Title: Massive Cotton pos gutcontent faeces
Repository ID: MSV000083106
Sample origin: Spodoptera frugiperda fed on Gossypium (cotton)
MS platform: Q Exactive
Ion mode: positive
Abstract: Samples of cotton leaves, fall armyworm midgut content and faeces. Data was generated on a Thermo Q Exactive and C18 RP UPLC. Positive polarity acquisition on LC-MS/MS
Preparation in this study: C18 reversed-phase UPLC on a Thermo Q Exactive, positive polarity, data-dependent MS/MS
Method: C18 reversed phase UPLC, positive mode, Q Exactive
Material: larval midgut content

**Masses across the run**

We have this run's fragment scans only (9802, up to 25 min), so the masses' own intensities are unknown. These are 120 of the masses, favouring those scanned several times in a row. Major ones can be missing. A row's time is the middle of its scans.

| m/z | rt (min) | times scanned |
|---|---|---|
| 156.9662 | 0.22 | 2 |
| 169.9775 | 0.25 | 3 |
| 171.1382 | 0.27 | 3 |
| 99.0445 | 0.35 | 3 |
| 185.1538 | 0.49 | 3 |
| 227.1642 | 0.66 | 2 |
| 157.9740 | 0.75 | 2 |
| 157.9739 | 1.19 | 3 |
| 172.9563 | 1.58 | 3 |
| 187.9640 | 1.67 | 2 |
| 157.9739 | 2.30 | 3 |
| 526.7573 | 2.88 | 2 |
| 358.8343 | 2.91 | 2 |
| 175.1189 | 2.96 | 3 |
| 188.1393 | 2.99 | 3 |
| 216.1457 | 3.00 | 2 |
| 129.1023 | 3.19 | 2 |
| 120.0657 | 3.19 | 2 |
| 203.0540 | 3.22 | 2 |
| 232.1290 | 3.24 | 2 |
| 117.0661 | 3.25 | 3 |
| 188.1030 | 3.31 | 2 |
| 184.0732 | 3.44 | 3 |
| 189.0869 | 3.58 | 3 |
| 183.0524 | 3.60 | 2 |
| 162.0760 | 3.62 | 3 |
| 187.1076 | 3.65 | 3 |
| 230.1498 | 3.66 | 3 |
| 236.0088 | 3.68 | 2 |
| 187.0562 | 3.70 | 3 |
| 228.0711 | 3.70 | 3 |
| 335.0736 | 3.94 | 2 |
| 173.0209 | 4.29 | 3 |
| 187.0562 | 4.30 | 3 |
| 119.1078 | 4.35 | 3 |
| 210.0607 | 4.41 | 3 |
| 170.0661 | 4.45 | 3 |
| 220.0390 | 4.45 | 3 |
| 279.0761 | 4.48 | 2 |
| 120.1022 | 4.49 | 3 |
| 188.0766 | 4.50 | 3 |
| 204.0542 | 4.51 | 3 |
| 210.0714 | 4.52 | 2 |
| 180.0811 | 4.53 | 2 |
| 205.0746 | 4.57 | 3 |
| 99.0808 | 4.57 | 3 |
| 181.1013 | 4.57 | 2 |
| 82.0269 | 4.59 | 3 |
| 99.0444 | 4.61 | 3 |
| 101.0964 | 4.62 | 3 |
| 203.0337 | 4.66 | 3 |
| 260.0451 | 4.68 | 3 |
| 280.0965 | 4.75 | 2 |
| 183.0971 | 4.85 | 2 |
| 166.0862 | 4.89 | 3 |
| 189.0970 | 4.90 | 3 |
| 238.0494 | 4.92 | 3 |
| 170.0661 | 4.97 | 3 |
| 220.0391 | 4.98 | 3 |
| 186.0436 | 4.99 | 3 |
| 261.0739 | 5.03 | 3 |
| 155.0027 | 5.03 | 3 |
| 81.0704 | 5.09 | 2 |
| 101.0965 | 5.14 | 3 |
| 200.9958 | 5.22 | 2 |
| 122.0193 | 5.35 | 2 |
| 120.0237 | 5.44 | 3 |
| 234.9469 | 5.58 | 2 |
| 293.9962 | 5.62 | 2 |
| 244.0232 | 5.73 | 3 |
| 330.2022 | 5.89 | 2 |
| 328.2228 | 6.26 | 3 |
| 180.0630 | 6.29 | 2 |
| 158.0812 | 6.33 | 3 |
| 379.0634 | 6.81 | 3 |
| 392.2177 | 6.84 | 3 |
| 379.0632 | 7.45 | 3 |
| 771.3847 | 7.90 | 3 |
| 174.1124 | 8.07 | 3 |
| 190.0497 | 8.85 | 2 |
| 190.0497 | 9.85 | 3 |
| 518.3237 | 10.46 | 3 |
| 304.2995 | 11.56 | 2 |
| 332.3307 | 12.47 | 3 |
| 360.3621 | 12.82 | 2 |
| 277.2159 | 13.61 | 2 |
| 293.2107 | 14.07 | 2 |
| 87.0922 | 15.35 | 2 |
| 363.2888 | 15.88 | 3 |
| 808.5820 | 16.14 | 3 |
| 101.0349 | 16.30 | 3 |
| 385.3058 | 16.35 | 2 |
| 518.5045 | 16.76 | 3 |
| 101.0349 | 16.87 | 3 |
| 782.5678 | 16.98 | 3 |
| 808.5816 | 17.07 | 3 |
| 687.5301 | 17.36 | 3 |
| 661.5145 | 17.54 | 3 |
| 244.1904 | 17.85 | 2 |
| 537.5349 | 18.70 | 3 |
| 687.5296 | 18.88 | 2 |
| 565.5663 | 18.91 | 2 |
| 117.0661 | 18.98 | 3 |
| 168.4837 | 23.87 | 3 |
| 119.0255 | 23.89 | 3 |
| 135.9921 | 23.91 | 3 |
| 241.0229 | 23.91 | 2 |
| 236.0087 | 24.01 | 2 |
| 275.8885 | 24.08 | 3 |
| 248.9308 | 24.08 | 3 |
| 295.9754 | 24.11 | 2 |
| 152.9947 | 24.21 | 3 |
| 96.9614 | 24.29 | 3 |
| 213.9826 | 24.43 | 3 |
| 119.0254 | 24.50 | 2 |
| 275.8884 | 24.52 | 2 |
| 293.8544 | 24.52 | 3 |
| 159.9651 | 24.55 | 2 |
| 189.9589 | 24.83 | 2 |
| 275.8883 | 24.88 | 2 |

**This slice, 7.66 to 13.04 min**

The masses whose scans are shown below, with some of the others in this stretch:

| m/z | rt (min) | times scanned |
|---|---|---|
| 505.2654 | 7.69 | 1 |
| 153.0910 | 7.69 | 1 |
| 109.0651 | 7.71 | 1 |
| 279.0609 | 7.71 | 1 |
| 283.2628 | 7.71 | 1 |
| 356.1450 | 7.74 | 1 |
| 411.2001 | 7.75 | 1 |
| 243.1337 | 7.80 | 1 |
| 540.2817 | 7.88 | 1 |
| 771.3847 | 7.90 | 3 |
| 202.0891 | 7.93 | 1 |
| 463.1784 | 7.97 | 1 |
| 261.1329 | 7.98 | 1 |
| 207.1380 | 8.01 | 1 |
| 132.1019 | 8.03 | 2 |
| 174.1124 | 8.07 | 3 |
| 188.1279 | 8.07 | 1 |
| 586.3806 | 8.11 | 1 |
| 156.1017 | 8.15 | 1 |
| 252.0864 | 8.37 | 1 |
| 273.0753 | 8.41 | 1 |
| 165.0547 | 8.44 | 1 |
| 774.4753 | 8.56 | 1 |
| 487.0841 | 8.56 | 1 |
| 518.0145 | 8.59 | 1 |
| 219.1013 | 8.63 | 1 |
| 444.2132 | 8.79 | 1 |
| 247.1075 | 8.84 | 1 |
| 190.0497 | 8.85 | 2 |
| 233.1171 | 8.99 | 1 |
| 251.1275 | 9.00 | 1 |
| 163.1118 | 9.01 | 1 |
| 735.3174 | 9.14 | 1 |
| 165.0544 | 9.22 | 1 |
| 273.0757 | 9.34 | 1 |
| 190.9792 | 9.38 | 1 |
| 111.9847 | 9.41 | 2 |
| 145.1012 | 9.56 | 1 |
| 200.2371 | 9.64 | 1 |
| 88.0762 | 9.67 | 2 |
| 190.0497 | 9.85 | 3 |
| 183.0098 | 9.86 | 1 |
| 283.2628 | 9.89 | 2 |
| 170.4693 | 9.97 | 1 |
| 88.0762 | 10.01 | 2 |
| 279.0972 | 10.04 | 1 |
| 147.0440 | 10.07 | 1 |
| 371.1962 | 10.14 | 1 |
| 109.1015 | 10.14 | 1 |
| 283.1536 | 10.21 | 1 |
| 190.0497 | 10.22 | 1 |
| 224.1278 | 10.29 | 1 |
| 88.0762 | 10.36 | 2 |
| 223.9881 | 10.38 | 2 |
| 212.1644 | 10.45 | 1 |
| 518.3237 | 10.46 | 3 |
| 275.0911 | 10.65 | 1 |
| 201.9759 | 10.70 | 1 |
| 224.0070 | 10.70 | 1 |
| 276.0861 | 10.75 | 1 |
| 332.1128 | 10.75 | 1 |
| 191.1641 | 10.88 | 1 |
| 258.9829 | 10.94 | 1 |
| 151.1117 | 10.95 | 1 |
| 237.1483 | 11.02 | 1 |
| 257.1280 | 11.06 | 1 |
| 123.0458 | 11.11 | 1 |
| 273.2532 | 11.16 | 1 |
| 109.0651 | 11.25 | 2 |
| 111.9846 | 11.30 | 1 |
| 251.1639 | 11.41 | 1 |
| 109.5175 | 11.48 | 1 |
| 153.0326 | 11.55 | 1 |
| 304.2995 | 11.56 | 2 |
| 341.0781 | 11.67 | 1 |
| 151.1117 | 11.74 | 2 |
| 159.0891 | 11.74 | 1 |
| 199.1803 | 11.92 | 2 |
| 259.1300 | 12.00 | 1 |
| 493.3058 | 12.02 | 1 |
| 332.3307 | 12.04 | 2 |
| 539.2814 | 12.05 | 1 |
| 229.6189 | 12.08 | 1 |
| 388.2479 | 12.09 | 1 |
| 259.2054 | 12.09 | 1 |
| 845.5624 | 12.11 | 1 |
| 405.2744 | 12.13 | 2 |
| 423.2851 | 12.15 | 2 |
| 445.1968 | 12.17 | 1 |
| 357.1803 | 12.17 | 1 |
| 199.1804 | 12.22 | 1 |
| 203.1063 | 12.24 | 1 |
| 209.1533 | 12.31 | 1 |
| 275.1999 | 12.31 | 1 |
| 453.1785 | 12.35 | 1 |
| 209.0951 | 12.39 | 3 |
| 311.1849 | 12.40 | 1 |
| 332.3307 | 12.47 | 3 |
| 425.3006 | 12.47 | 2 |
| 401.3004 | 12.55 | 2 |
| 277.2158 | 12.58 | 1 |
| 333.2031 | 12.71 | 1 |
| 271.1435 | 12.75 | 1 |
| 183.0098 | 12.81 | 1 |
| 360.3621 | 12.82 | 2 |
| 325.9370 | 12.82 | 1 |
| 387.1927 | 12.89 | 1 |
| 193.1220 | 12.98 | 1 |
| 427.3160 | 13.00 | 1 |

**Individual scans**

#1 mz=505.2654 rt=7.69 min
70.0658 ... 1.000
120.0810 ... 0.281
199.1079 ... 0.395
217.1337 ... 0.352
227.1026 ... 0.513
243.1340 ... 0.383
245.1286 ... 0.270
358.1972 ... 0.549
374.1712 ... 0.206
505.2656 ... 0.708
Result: C25H37N4O7+; most likely C25H36N4O7 as [M+H]+. No structure assigned. Estimated probability 1.00.
Assigned peaks: 505.2656 C25H37N4O7+ precursor; 374.1712 C19H24N3O5+; 358.1972 C16H28N3O6+; 245.1286 C14H17N2O2+; 243.1340 C11H19N2O4+; 227.1026 C10H15N2O4+; 217.1337 C13H17N2O+; 199.1079 C9H15N2O3+; 120.0810 C8H10N+; 70.0658 C4H8N+

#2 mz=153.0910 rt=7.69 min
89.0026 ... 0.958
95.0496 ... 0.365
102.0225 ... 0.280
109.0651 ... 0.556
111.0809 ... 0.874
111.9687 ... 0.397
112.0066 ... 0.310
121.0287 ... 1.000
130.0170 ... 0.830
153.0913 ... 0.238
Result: Ion formula C9H13O2+; adduct and structure open.

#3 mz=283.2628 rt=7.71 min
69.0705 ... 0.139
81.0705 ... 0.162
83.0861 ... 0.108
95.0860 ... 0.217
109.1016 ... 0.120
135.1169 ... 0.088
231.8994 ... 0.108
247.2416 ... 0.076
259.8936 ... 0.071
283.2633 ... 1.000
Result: C18H35O2+; most likely C18H34O2 as [M+H]+. No structure assigned. Estimated probability 0.71.
Assigned peaks: 283.2633 C18H35O2+ precursor; 135.1169 C10H15+; 109.1016 C8H13+; 95.0860 C7H11+; 83.0861 C6H11+; 81.0705 C6H9+; 69.0705 C5H9+

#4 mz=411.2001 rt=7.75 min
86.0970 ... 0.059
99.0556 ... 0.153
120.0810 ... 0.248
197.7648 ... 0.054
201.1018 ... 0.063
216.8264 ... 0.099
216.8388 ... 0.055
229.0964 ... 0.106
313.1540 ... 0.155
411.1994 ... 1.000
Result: Fragments with one fitting formula: 120.0810 C8H10N+, 99.0556 C4H7N2O+, 86.0970 C5H12N+. Commonly read as 120.0810 (phenylalanine immonium), 86.0970 (leucine or isoleucine immonium), though other structures fit.

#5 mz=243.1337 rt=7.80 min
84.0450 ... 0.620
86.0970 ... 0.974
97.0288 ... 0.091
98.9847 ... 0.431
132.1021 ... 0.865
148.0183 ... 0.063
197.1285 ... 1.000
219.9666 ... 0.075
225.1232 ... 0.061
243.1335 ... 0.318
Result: Ion formula C11H19N2O4+; adduct and structure open. Estimated probability 1.00. Likely class: Carboxylic acids and derivatives.
Assigned peaks: 243.1335 C11H19N2O4+ precursor; 225.1232 C11H17N2O3+ (loss of H2O); 197.1285 C10H17N2O2+ (loss of CH2O2); 132.1021 C6H14NO2+; 97.0288 C5H5O2+; 86.0970 C5H12N+; 84.0450 C4H6NO+

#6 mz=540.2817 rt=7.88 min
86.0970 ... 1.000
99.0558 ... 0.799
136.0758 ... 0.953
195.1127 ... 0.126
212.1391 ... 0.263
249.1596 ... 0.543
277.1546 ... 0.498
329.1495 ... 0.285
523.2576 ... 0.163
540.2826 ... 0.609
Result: Tentative composition C28H38N5O6+. Estimated probability 0.75.
Assigned peaks: 540.2826 C28H38N5O6+ precursor; 523.2576 C28H35N4O6+ (loss of NH3); 277.1546 C15H21N2O3+; 249.1596 C14H21N2O2+; 212.1391 C10H18N3O2+; 195.1127 C10H15N2O2+; 136.0758 C8H10NO+; 99.0558 C4H7N2O+; 86.0970 C5H12N+

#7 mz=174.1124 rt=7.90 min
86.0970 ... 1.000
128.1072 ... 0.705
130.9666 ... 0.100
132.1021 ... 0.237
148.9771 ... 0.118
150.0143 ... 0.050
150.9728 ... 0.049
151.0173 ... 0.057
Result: C8H16NO3+; most likely C8H15NO3 as [M+H]+. No structure assigned. Estimated probability 0.98. Likely class: Carboxylic acids and derivatives.
Assigned peaks: 132.1021 C6H14NO2+ (loss of C2H2O); 128.1072 C7H14NO+ (loss of CH2O2); 86.0970 C5H12N+ (loss of C3H4O3)
Possible structures for C8H15NO3 [M+H]+ (probability): N-acetyl-l-leucine, CC(=O)NC(CC(C)C)C(=O)O: 0.19; N-Acetyl-allo-isoleucine, CCC(C)C(NC(C)=O)C(=O)O: 0.12; N-acetyl-d-norleucine, CCCCC(NC(C)=O)C(=O)O: 0.10; other: 0.59

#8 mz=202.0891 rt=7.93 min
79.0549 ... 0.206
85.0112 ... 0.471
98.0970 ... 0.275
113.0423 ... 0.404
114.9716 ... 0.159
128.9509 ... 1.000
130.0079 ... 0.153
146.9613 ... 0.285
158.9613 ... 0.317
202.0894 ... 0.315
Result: Probably not a sample metabolite as such: iron adduct ion, FeC8H20NO+. Estimated probability 0.92.

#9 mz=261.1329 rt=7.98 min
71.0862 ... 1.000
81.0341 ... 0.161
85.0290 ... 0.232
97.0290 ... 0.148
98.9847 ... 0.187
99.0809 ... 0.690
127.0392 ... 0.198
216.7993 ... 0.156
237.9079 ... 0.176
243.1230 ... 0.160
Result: Ion formula C12H21O6+; adduct and structure open. Estimated probability 1.00.
Assigned peaks: 243.1230 C12H19O5+ (loss of H2O); 127.0392 C6H7O3+; 99.0809 C6H11O+; 97.0290 C5H5O2+; 85.0290 C4H5O2+; 81.0341 C5H5O+; 71.0862 C5H11+

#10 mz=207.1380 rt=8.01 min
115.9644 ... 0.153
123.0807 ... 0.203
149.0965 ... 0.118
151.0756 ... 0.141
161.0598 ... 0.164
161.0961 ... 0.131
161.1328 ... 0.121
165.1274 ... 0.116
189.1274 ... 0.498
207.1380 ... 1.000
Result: Ion formula C13H19O2+; adduct and structure open. Estimated probability 0.99.
Assigned peaks: 207.1380 C13H19O2+ precursor; 189.1274 C13H17O+ (loss of H2O); 165.1274 C11H17O+ (loss of C2H2O); 161.1328 C12H17+ (loss of CH2O2); 161.0961 C11H13O+ (loss of C2H6O); 151.0756 C9H11O2+ (loss of C4H8); 149.0965 C10H13O+ (loss of C3H6O); 123.0807 C8H11O+ (loss of C5H8O)
Possible structures for C13H18O2 [M+H]+ (probability): 3,5,5-trimethyl-2-[(E)-3-oxobut-1-enyl]cyclohex-2-en-1-one, CC(=O)C=CC1=C(C)CC(C)(C)CC1=O: 0.13; 4-Oxo-b-ionone, CC(=O)C=CC1=C(C)C(=O)CCC1(C)C: 0.09; 3,3,8a-trimethyl-2,4,7,8-tetrahydronaphthalene-1,6-dione, CC1(C)CC(=O)C2(C)CCC(=O)C=C2C1: 0.08; other: 0.70

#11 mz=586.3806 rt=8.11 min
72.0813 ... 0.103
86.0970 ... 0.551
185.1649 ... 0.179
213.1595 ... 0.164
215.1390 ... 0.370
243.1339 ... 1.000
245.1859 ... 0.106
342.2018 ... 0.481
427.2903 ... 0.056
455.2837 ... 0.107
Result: C28H52N5O8+; most likely C28H51N5O8 as [M+H]+. No structure assigned. Estimated probability 0.99.
Assigned peaks: 245.1859 C12H25N2O3+; 243.1339 C11H19N2O4+; 215.1390 C10H19N2O3+; 213.1595 C11H21N2O2+; 185.1649 C10H21N2O+; 86.0970 C5H12N+; 72.0813 C4H10N+

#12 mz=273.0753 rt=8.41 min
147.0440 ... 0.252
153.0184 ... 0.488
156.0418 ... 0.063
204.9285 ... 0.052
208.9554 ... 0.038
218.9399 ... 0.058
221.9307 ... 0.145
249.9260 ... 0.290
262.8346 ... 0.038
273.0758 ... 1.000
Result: C15H13O5+; most likely C15H12O5 as [M+H]+. No structure assigned. Estimated probability 0.76.
Assigned peaks: 273.0758 C15H13O5+ precursor; 156.0418 C7H8O4+•; 153.0184 C7H5O4+; 147.0440 C9H7O2+
Possible structures for C15H12O5 [M+H]+ (probability): Naringenin chalcone, O=C(C=Cc1ccc(O)cc1)c1c(O)cc(O)cc1O: 0.23; naringenin, O=C1CC(c2ccc(O)cc2)Oc2cc(O)cc(O)c21: 0.07; other: 0.70

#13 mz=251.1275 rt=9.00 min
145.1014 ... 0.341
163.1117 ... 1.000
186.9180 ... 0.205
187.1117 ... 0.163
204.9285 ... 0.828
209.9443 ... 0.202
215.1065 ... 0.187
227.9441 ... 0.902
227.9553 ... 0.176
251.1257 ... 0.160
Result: Ion formula C14H19O4+; adduct and structure open. Some main peaks are unassigned, so the spectrum may be mixed.

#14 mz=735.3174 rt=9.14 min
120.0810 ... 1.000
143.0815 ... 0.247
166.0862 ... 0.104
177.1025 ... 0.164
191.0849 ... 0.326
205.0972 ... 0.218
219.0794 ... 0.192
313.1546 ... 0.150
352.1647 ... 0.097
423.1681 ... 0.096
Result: Fragments with one fitting formula: 143.0815 C6H11N2O2+, 120.0810 C8H10N+. Commonly read as 120.0810 (phenylalanine immonium), though other structures fit.

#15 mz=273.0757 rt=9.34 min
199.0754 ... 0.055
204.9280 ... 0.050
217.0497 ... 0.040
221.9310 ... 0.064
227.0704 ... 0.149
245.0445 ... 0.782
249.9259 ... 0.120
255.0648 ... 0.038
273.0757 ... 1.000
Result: C15H13O5+; most likely C15H12O5 as [M+H]+. No structure assigned. Estimated probability 0.86.
Assigned peaks: 273.0757 C15H13O5+ precursor; 245.0445 C13H9O5+ (loss of C2H4); 227.0704 C14H11O3+ (loss of CH2O2); 217.0497 C12H9O4+ (loss of C3H4O); 199.0754 C13H11O2+ (loss of C2H2O3)

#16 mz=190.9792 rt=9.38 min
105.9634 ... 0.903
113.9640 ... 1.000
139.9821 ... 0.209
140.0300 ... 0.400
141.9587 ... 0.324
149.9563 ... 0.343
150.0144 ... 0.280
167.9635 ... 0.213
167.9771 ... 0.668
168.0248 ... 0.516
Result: Reads as inorganic or metal-containing ion. Estimated probability 0.80.

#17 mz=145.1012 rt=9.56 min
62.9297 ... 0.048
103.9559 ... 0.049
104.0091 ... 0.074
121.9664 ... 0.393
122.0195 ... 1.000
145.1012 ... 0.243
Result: Tentative composition C11H13+. The call may need more than this one scan. Some main peaks are unassigned, so the spectrum may be mixed.

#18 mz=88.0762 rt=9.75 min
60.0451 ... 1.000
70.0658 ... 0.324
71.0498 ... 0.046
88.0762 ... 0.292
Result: C4H10NO+; most likely C4H9NO as [M+H]+. No structure assigned. Estimated probability 0.90.
Assigned peaks: 88.0762 C4H10NO+ precursor; 71.0498 C4H7O+ (loss of NH3); 70.0658 C4H8N+ (loss of H2O); 60.0451 C2H6NO+ (loss of C2H4)
Possible structures for C4H9NO [M+H]+ (probability): N-ethylacetamide, CCNC(C)=O: 0.43; 3-methylazetidin-2-ol, CC1CNC1O: 0.06; 1-methylazetidin-2-ol, CN1CCC1O: 0.06; 2-methylazetidin-2-ol, CC1(O)CCN1: 0.04; other: 0.41

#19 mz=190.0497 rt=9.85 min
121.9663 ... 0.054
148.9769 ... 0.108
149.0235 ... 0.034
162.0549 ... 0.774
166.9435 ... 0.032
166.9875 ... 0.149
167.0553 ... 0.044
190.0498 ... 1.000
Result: C10H8NO3+; most likely C10H7NO3 as [M+H]+. No structure assigned. Estimated probability 0.96.
Assigned peaks: 190.0498 C10H8NO3+ precursor; 162.0549 C9H8NO2+ (loss of CO); 149.0235 C8H5O3+ (loss of C2H3N)
Possible structures for C10H7NO3 [M+H]+ (probability): Kynurenic acid, O=C(O)c1cc(=O)c2ccccc2[nH]1: 0.36; 8-hydroxy-2-quinolinecarboxylic acid, O=C(O)c1ccc2cccc(O)c2n1: 0.21; other: 0.43

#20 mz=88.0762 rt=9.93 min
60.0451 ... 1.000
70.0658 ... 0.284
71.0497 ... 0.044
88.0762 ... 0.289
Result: C4H10NO+; most likely C4H9NO as [M+H]+. No structure assigned. Estimated probability 0.90.
Assigned peaks: 88.0762 C4H10NO+ precursor; 71.0497 C4H7O+ (loss of NH3); 70.0658 C4H8N+ (loss of H2O); 60.0451 C2H6NO+ (loss of C2H4)
Possible structures for C4H9NO [M+H]+ (probability): N-ethylacetamide, CCNC(C)=O: 0.43; 3-methylazetidin-2-ol, CC1CNC1O: 0.06; 1-methylazetidin-2-ol, CN1CCC1O: 0.06; 2-methylazetidin-2-ol, CC1(O)CCN1: 0.04; other: 0.41

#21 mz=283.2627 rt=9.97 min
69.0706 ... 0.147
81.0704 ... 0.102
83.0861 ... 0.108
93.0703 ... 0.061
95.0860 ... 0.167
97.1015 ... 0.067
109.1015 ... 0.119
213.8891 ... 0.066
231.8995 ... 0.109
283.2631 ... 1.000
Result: C18H35O2+; most likely C18H34O2 as [M+H]+. No structure assigned. Estimated probability 0.71.
Assigned peaks: 283.2631 C18H35O2+ precursor; 109.1015 C8H13+; 97.1015 C7H13+; 95.0860 C7H11+; 93.0703 C7H9+; 83.0861 C6H11+; 81.0704 C6H9+; 69.0706 C5H9+

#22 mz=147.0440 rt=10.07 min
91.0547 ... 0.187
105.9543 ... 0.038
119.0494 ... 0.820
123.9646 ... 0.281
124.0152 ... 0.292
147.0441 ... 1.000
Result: Ion formula C9H7O2+; adduct and structure open. May be an in-source fragment. Estimated probability 1.00.
Assigned peaks: 147.0441 C9H7O2+ precursor; 119.0494 C8H7O+ (loss of CO); 91.0547 C7H7+ (loss of C2O2)

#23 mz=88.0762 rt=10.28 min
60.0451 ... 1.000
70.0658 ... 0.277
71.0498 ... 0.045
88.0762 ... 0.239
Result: C4H10NO+; most likely C4H9NO as [M+H]+. No structure assigned. Estimated probability 0.90.
Assigned peaks: 88.0762 C4H10NO+ precursor; 71.0498 C4H7O+ (loss of NH3); 70.0658 C4H8N+ (loss of H2O); 60.0451 C2H6NO+ (loss of C2H4)
Possible structures for C4H9NO [M+H]+ (probability): N-ethylacetamide, CCNC(C)=O: 0.43; 3-methylazetidin-2-ol, CC1CNC1O: 0.06; 1-methylazetidin-2-ol, CN1CCC1O: 0.06; 2-methylazetidin-2-ol, CC1(O)CCN1: 0.04; other: 0.41

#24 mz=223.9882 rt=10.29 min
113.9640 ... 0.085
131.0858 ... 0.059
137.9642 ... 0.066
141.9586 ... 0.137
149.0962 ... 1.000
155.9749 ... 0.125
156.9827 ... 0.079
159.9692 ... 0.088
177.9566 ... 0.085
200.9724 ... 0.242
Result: Reads as inorganic or metal-containing ion. Estimated probability 0.80.

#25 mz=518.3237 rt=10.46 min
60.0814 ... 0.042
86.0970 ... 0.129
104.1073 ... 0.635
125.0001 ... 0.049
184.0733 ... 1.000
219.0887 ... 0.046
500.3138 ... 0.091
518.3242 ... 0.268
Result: Lipid: LPC 18:3 (C26H48NO7P, [M+H]+).
Assigned peaks: 518.3242 C26H49NO7P+ precursor; 500.3138 C26H47NO6P+ (loss of H2O); 184.0733 C5H15NO4P+; 125.0001 C2H6O4P+; 104.1073 C5H14NO+; 86.0970 C5H12N+; 60.0814 C3H10N+

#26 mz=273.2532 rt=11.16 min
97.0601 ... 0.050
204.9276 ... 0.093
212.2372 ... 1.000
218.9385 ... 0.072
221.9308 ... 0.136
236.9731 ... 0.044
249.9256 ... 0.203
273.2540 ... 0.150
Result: Tentative formulas, best first: C15H33N2O2+, score 0.24.

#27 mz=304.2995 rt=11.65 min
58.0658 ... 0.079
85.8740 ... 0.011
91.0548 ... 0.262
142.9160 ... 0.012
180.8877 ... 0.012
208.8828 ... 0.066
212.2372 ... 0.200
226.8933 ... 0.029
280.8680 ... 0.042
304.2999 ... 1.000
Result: [M]+ of C21H38N: Benzododecinium, CCCCCCCCCCCC[N+](C)(C)Cc1ccccc1, or an isomer much like it. Estimated probability 0.99.
Assigned peaks: 304.2999 C21H38N+ precursor; 212.2372 C14H30N+ (loss of C7H8); 91.0548 C7H7+; 58.0658 C3H8N+

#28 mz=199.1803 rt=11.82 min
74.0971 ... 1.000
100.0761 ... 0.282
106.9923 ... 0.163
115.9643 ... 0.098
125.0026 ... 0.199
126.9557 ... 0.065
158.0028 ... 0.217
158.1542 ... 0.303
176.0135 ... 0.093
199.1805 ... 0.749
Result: Ion formula C11H23N2O+; adduct and structure open. Estimated probability 0.99. Likely class: Organic carbonic acids and derivatives.
Assigned peaks: 199.1805 C11H23N2O+ precursor; 158.1542 C9H20NO+ (loss of C2H3N); 100.0761 C5H10NO+ (loss of C6H13N); 74.0971 C4H12N+

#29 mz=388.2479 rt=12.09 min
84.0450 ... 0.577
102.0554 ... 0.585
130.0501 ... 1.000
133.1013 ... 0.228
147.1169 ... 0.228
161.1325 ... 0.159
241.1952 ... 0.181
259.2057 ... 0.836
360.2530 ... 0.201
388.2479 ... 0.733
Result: Ion formula C23H34NO4+; adduct and structure open. Estimated probability 0.99.
Assigned peaks: 388.2479 C23H34NO4+ precursor; 259.2057 C18H27O+; 241.1952 C18H25+; 161.1325 C12H17+; 147.1169 C11H15+; 133.1013 C10H13+; 130.0501 C5H8NO3+; 102.0554 C4H8NO2+; 84.0450 C4H6NO+

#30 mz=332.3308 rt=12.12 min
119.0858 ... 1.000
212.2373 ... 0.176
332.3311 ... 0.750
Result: Ion formula C23H42N+; adduct and structure open. Estimated probability 1.00.
Assigned peaks: 332.3311 C23H42N+ precursor; 212.2373 C14H30N+; 119.0858 C9H11+

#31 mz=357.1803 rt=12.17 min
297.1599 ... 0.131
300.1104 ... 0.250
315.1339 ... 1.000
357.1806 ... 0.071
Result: C20H25N2O4+ fits the precursor's mass; [M+H]+ of C20H24N2O4. Structure not assigned.
Assigned peaks: 357.1806 C20H25N2O4+ precursor; 315.1339 C17H19N2O4+ (loss of C3H6); 300.1104 C16H16N2O4+•; 297.1599 C18H21N2O2+ (loss of C2H4O2)

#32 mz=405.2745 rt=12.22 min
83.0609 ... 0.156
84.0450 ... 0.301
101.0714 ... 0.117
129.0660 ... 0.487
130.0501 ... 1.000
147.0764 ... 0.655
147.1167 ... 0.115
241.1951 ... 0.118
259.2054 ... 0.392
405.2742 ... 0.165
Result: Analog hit: FA 20:3 amide of glutamine | [M+H]+ | delta -30.0470 | -C2H6. Ion C23H37N2O4+, neutral C23H36N2O4. The formula is firmer than the structure.
Assigned peaks: 405.2742 C23H37N2O4+ precursor; 259.2054 C18H27O+; 241.1951 C18H25+; 147.1167 C11H15+; 147.0764 C5H11N2O3+; 130.0501 C5H8NO3+; 129.0660 C5H9N2O2+; 101.0714 C4H9N2O+; 84.0450 C4H6NO+; 83.0609 C4H7N2+

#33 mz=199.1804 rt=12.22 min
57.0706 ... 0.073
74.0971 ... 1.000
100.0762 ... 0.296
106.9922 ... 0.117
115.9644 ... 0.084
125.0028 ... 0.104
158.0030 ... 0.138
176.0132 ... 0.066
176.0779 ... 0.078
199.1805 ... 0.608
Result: C11H23N2O+; most likely C11H22N2O as [M+H]+. No structure assigned. Estimated probability 0.94.
Assigned peaks: 199.1805 C11H23N2O+ precursor; 100.0762 C5H10NO+ (loss of C6H13N); 74.0971 C4H12N+; 57.0706 C4H9+
Possible structures for C11H22N2O [M+H]+ (probability): 3-cyclohexyl-1,1-diethylurea, CCN(CC)C(=O)NC1CCCCC1: 0.32; other: 0.68

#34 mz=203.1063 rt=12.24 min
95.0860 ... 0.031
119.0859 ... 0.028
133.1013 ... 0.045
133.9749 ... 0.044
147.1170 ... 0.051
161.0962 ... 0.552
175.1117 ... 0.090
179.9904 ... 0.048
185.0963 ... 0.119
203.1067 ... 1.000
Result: Ion formula C13H15O2+; adduct and structure open. Estimated probability 1.00.
Assigned peaks: 203.1067 C13H15O2+ precursor; 185.0963 C13H13O+ (loss of H2O); 175.1117 C12H15O+ (loss of CO); 161.0962 C11H13O+ (loss of C2H2O); 147.1170 C11H15+ (loss of C2O2); 133.1013 C10H13+ (loss of C3H2O2); 119.0859 C9H11+ (loss of C4H4O2); 95.0860 C7H11+

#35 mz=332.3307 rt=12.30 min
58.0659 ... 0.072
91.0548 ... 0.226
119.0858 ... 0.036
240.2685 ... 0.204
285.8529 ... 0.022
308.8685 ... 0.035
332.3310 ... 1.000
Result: [M]+ of C23H42N: Benzyl-dimethyl-tetradecylammonium, CCCCCCCCCCCCCC[N+](C)(C)Cc1ccccc1, or an isomer much like it. Estimated probability 0.95.
Assigned peaks: 332.3310 C23H42N+ precursor; 240.2685 C16H34N+ (loss of C7H8); 119.0858 C9H11+; 91.0548 C7H7+; 58.0659 C3H8N+

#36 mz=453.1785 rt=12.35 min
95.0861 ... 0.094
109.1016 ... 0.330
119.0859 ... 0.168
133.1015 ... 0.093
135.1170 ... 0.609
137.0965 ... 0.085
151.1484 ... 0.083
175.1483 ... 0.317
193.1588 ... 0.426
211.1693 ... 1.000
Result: C19H33O10S+; most likely C19H32O10S as [M+H]+. No structure assigned. Estimated probability 0.99.
Assigned peaks: 211.1693 C13H23O2+; 193.1588 C13H21O+; 175.1483 C13H19+; 151.1484 C11H19+; 137.0965 C9H13O+; 135.1170 C10H15+; 133.1015 C10H13+; 119.0859 C9H11+; 109.1016 C8H13+; 95.0861 C7H11+
Possible structures for C19H32O10S [M+H]+ (probability): CC1=CC(=O)CC(C)(C)C1CCC(C)OC1OC(COS(=O)(=O)O)C(O)C(O)C1O: 0.11; CC1=CC(=O)CC(C)(C)C1CCC(C)OC1OC(CO)C(O)C(OS(=O)(=O)O)C1O (in silico): 0.07; other: 0.82

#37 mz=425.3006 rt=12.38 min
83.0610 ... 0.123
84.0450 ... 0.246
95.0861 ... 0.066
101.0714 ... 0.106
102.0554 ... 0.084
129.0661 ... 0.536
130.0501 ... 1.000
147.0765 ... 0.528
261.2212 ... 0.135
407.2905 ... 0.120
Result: C23H41N2O5+; most likely C23H40N2O5 as [M+H]+. No structure assigned. Estimated probability 0.90.
Assigned peaks: 407.2905 C23H39N2O4+ (loss of H2O); 261.2212 C18H29O+; 147.0765 C5H11N2O3+; 130.0501 C5H8NO3+; 129.0661 C5H9N2O2+; 102.0554 C4H8NO2+; 101.0714 C4H9N2O+; 95.0861 C7H11+; 84.0450 C4H6NO+; 83.0610 C4H7N2+

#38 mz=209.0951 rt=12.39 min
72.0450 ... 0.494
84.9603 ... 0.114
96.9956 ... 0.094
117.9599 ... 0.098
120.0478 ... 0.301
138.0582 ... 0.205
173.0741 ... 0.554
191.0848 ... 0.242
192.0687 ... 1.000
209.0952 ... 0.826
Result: Tentative composition C7H17N2O3S+. The call may need more than this one scan. Estimated probability 0.84.
Assigned peaks: 209.0952 C7H17N2O3S+ precursor; 192.0687 C7H14NO3S+ (loss of NH3); 191.0848 C7H15N2O2S+ (loss of H2O); 173.0741 C7H13N2OS+ (loss of 2 H2O); 138.0582 C4H12NO2S+ (loss of C3H5NO); 120.0478 C4H10NOS+ (loss of C3H7NO2); 96.9956 CH5O3S+; 72.0450 C3H6NO+

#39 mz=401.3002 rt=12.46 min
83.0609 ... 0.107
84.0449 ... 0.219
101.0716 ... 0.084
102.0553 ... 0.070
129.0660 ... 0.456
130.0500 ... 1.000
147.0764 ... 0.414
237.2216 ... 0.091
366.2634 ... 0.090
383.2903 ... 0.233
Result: C21H41N2O5+; most likely C21H40N2O5 as [M+H]+. No structure assigned. Estimated probability 0.99.
Assigned peaks: 383.2903 C21H39N2O4+ (loss of H2O); 237.2216 C16H29O+; 147.0764 C5H11N2O3+; 130.0500 C5H8NO3+; 129.0660 C5H9N2O2+; 102.0553 C4H8NO2+; 101.0716 C4H9N2O+; 84.0449 C4H6NO+; 83.0609 C4H7N2+
Possible structures for C21H40N2O5 [M+H]+ (probability): CCCCCCCCC(O)CCCCCCC(=O)NC(CCC(N)=O)C(=O)O (in silico): 0.09; 3-hydroxyhexadecanoyl glutamine, CCCCCCCCCCCCCC(O)CC(=O)NC(CCC(N)=O)C(=O)O (in silico): 0.07; NC(=O)CCC(NC(=O)CCCCCCCCCCCCCCCO)C(=O)O (in silico): 0.05; other: 0.79

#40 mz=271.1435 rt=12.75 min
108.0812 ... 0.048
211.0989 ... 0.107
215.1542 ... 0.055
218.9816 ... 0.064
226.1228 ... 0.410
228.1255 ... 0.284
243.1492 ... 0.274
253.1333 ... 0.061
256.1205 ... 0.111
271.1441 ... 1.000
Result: C16H19N2O2+; most likely C16H18N2O2 as [M+H]+. No structure assigned. Estimated probability 0.90.
Assigned peaks: 271.1441 C16H19N2O2+ precursor; 256.1205 C15H16N2O2+•; 253.1333 C16H17N2O+ (loss of H2O); 243.1492 C15H19N2O+ (loss of CO); 228.1255 C14H16N2O+•; 226.1228 C15H16NO+ (loss of CH3NO); 215.1542 C14H19N2+ (loss of C2O2); 211.0989 C14H13NO+•; 108.0812 C7H10N+

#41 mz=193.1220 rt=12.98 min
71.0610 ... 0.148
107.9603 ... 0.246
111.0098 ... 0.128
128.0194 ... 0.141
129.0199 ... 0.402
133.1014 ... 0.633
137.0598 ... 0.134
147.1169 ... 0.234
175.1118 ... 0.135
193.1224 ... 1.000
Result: Ion formula C12H17O2+; adduct and structure open. Estimated probability 1.00.
Assigned peaks: 193.1224 C12H17O2+ precursor; 175.1118 C12H15O+ (loss of H2O); 147.1169 C11H15+ (loss of CH2O2); 137.0598 C8H9O2+ (loss of C4H8); 133.1014 C10H13+ (loss of C2H4O2)

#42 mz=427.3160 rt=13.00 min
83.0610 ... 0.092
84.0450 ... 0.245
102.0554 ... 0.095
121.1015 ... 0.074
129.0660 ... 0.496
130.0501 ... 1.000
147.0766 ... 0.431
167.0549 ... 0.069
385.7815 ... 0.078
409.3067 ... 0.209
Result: C23H43N2O5+; most likely C23H42N2O5 as [M+H]+. No structure assigned. Estimated probability 0.92.
Assigned peaks: 409.3067 C23H41N2O4+ (loss of H2O); 147.0766 C5H11N2O3+; 130.0501 C5H8NO3+; 129.0660 C5H9N2O2+; 121.1015 C9H13+; 102.0554 C4H8NO2+; 84.0450 C4H6NO+; 83.0610 C4H7N2+

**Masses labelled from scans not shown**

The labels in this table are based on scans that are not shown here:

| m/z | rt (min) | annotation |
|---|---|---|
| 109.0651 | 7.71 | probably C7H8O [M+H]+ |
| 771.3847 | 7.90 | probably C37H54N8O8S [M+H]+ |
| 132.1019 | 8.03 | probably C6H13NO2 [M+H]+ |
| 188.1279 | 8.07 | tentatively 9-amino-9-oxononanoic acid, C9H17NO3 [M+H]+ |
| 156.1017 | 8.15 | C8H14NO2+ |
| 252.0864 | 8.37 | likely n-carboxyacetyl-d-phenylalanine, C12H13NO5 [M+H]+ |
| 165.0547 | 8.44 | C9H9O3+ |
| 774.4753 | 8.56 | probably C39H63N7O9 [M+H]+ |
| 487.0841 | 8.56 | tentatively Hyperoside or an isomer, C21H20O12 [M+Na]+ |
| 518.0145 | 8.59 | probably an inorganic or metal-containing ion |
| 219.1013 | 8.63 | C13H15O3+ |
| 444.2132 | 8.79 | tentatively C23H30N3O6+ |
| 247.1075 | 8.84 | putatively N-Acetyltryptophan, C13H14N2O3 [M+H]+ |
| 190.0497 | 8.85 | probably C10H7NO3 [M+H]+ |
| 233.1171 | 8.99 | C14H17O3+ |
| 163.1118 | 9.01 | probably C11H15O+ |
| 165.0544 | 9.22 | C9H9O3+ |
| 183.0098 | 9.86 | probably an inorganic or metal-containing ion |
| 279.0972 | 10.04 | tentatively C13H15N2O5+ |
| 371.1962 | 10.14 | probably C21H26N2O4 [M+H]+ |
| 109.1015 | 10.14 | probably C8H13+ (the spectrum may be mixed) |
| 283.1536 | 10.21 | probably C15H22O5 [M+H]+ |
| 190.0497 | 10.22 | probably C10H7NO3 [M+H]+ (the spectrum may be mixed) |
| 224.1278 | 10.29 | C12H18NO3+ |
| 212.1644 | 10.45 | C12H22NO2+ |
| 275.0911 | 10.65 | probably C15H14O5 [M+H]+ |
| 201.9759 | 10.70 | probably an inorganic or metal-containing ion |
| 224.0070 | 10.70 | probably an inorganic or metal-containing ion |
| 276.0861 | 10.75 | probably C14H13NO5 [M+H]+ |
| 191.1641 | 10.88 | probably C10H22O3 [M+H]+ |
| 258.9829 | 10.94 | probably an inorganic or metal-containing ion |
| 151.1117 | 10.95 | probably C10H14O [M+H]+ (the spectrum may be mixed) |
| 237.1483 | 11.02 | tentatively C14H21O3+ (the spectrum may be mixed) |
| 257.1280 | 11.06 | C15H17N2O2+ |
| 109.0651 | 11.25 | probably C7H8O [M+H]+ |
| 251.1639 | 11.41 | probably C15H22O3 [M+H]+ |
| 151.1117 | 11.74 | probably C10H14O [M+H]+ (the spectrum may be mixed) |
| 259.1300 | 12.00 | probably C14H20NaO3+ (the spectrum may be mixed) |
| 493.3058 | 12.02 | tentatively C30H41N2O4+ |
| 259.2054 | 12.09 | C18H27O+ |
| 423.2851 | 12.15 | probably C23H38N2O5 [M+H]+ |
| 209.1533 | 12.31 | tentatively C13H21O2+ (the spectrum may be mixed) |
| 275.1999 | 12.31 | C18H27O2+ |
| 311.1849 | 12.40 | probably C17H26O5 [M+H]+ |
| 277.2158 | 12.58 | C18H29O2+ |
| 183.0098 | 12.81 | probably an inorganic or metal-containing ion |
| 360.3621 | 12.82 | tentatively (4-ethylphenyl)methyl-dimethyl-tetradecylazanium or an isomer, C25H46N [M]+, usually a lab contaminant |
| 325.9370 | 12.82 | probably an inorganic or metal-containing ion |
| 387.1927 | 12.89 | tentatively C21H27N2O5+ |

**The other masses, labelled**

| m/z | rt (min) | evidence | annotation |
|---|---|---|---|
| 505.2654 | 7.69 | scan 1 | probably C25H36N4O7 [M+H]+ |
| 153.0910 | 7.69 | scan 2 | probably C9H13O2+ |
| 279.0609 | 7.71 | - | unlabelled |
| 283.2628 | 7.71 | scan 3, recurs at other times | probably C18H34O2 [M+H]+ (perhaps background, or a peak's tail) |
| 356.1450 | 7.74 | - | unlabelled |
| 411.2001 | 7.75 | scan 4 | unlabelled |
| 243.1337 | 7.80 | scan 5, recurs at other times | C11H19N2O4+ (perhaps background, or a peak's tail) |
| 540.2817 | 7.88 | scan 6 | tentatively C28H38N5O6+ |
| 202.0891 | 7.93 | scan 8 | probably an iron adduct ion |
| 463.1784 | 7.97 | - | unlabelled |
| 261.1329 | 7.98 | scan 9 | C12H21O6+ |
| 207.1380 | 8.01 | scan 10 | C13H19O2+ |
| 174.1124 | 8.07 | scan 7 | probably C8H15NO3 [M+H]+ |
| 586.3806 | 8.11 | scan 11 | probably C28H51N5O8 [M+H]+ |
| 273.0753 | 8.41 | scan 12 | probably C15H12O5 [M+H]+ |
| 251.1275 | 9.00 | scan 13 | probably C14H19O4+ (the spectrum may be mixed) |
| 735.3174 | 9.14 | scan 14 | unlabelled |
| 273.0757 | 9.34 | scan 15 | probably C15H12O5 [M+H]+ |
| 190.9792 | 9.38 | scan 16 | probably an inorganic or metal-containing ion |
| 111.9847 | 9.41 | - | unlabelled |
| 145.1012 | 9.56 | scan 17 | tentatively C11H13+ (the spectrum may be mixed) |
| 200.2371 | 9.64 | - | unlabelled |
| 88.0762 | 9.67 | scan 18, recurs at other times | probably C4H9NO [M+H]+ (perhaps background, or a peak's tail) |
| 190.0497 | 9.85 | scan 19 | probably C10H7NO3 [M+H]+ |
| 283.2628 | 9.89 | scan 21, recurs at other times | probably C18H34O2 [M+H]+ (perhaps background, or a peak's tail) |
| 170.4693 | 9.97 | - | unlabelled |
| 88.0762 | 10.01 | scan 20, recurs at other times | probably C4H9NO [M+H]+ (perhaps background, or a peak's tail) |
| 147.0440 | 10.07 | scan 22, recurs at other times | C9H7O2+ (perhaps background, or a peak's tail) |
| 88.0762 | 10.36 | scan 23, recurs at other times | probably C4H9NO [M+H]+ (perhaps background, or a peak's tail) |
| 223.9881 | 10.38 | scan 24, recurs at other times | probably an inorganic or metal-containing ion (perhaps background, or a peak's tail) |
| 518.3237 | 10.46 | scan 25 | LPC 18:3, C26H48NO7P [M+H]+ |
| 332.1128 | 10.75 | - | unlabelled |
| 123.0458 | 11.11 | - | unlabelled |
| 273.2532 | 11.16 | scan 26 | unlabelled |
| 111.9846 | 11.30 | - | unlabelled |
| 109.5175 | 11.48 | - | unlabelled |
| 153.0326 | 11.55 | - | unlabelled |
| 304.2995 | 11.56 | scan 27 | Benzododecinium or an isomer, C21H38N [M]+, usually a lab contaminant |
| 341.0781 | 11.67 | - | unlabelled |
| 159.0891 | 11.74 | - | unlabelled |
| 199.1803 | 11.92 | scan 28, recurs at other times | C11H23N2O+ (perhaps background, or a peak's tail) |
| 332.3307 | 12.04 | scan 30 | C23H42N+ |
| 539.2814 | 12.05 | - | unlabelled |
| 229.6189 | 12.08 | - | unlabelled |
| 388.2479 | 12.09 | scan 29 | C23H34NO4+ |
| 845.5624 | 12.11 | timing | probably [2M+H]+ of the molecule that gives 423.2851 (C23H38N2O5) |
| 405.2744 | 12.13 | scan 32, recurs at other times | probably C23H36N2O4 [M+H]+ (perhaps background, or a peak's tail) |
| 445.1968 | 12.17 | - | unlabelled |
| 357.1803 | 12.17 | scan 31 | probably C20H24N2O4 [M+H]+ |
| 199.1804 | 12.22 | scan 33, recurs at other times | probably C11H22N2O [M+H]+ (perhaps background, or a peak's tail) |
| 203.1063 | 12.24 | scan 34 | C13H15O2+ |
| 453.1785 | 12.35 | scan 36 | probably C19H32O10S [M+H]+ |
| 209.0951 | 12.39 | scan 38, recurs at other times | tentatively C7H17N2O3S+ (perhaps background, or a peak's tail) |
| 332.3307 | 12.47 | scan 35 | Benzyl-dimethyl-tetradecylammonium or an isomer, C23H42N [M]+, usually a lab contaminant |
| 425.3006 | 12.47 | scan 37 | probably C23H40N2O5 [M+H]+ |
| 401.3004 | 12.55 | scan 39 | probably C21H40N2O5 [M+H]+ |
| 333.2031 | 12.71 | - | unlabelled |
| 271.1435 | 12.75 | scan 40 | probably C16H18N2O2 [M+H]+ |
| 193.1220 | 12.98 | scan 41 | C12H17O2+ |
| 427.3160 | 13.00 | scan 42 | probably C23H42N2O5 [M+H]+ |

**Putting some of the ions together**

- At 12.15 min, 2 masses probably come from one molecule, C23H38N2O5: 423.2851 [M+H]+ and 845.5624 [2M+H]+.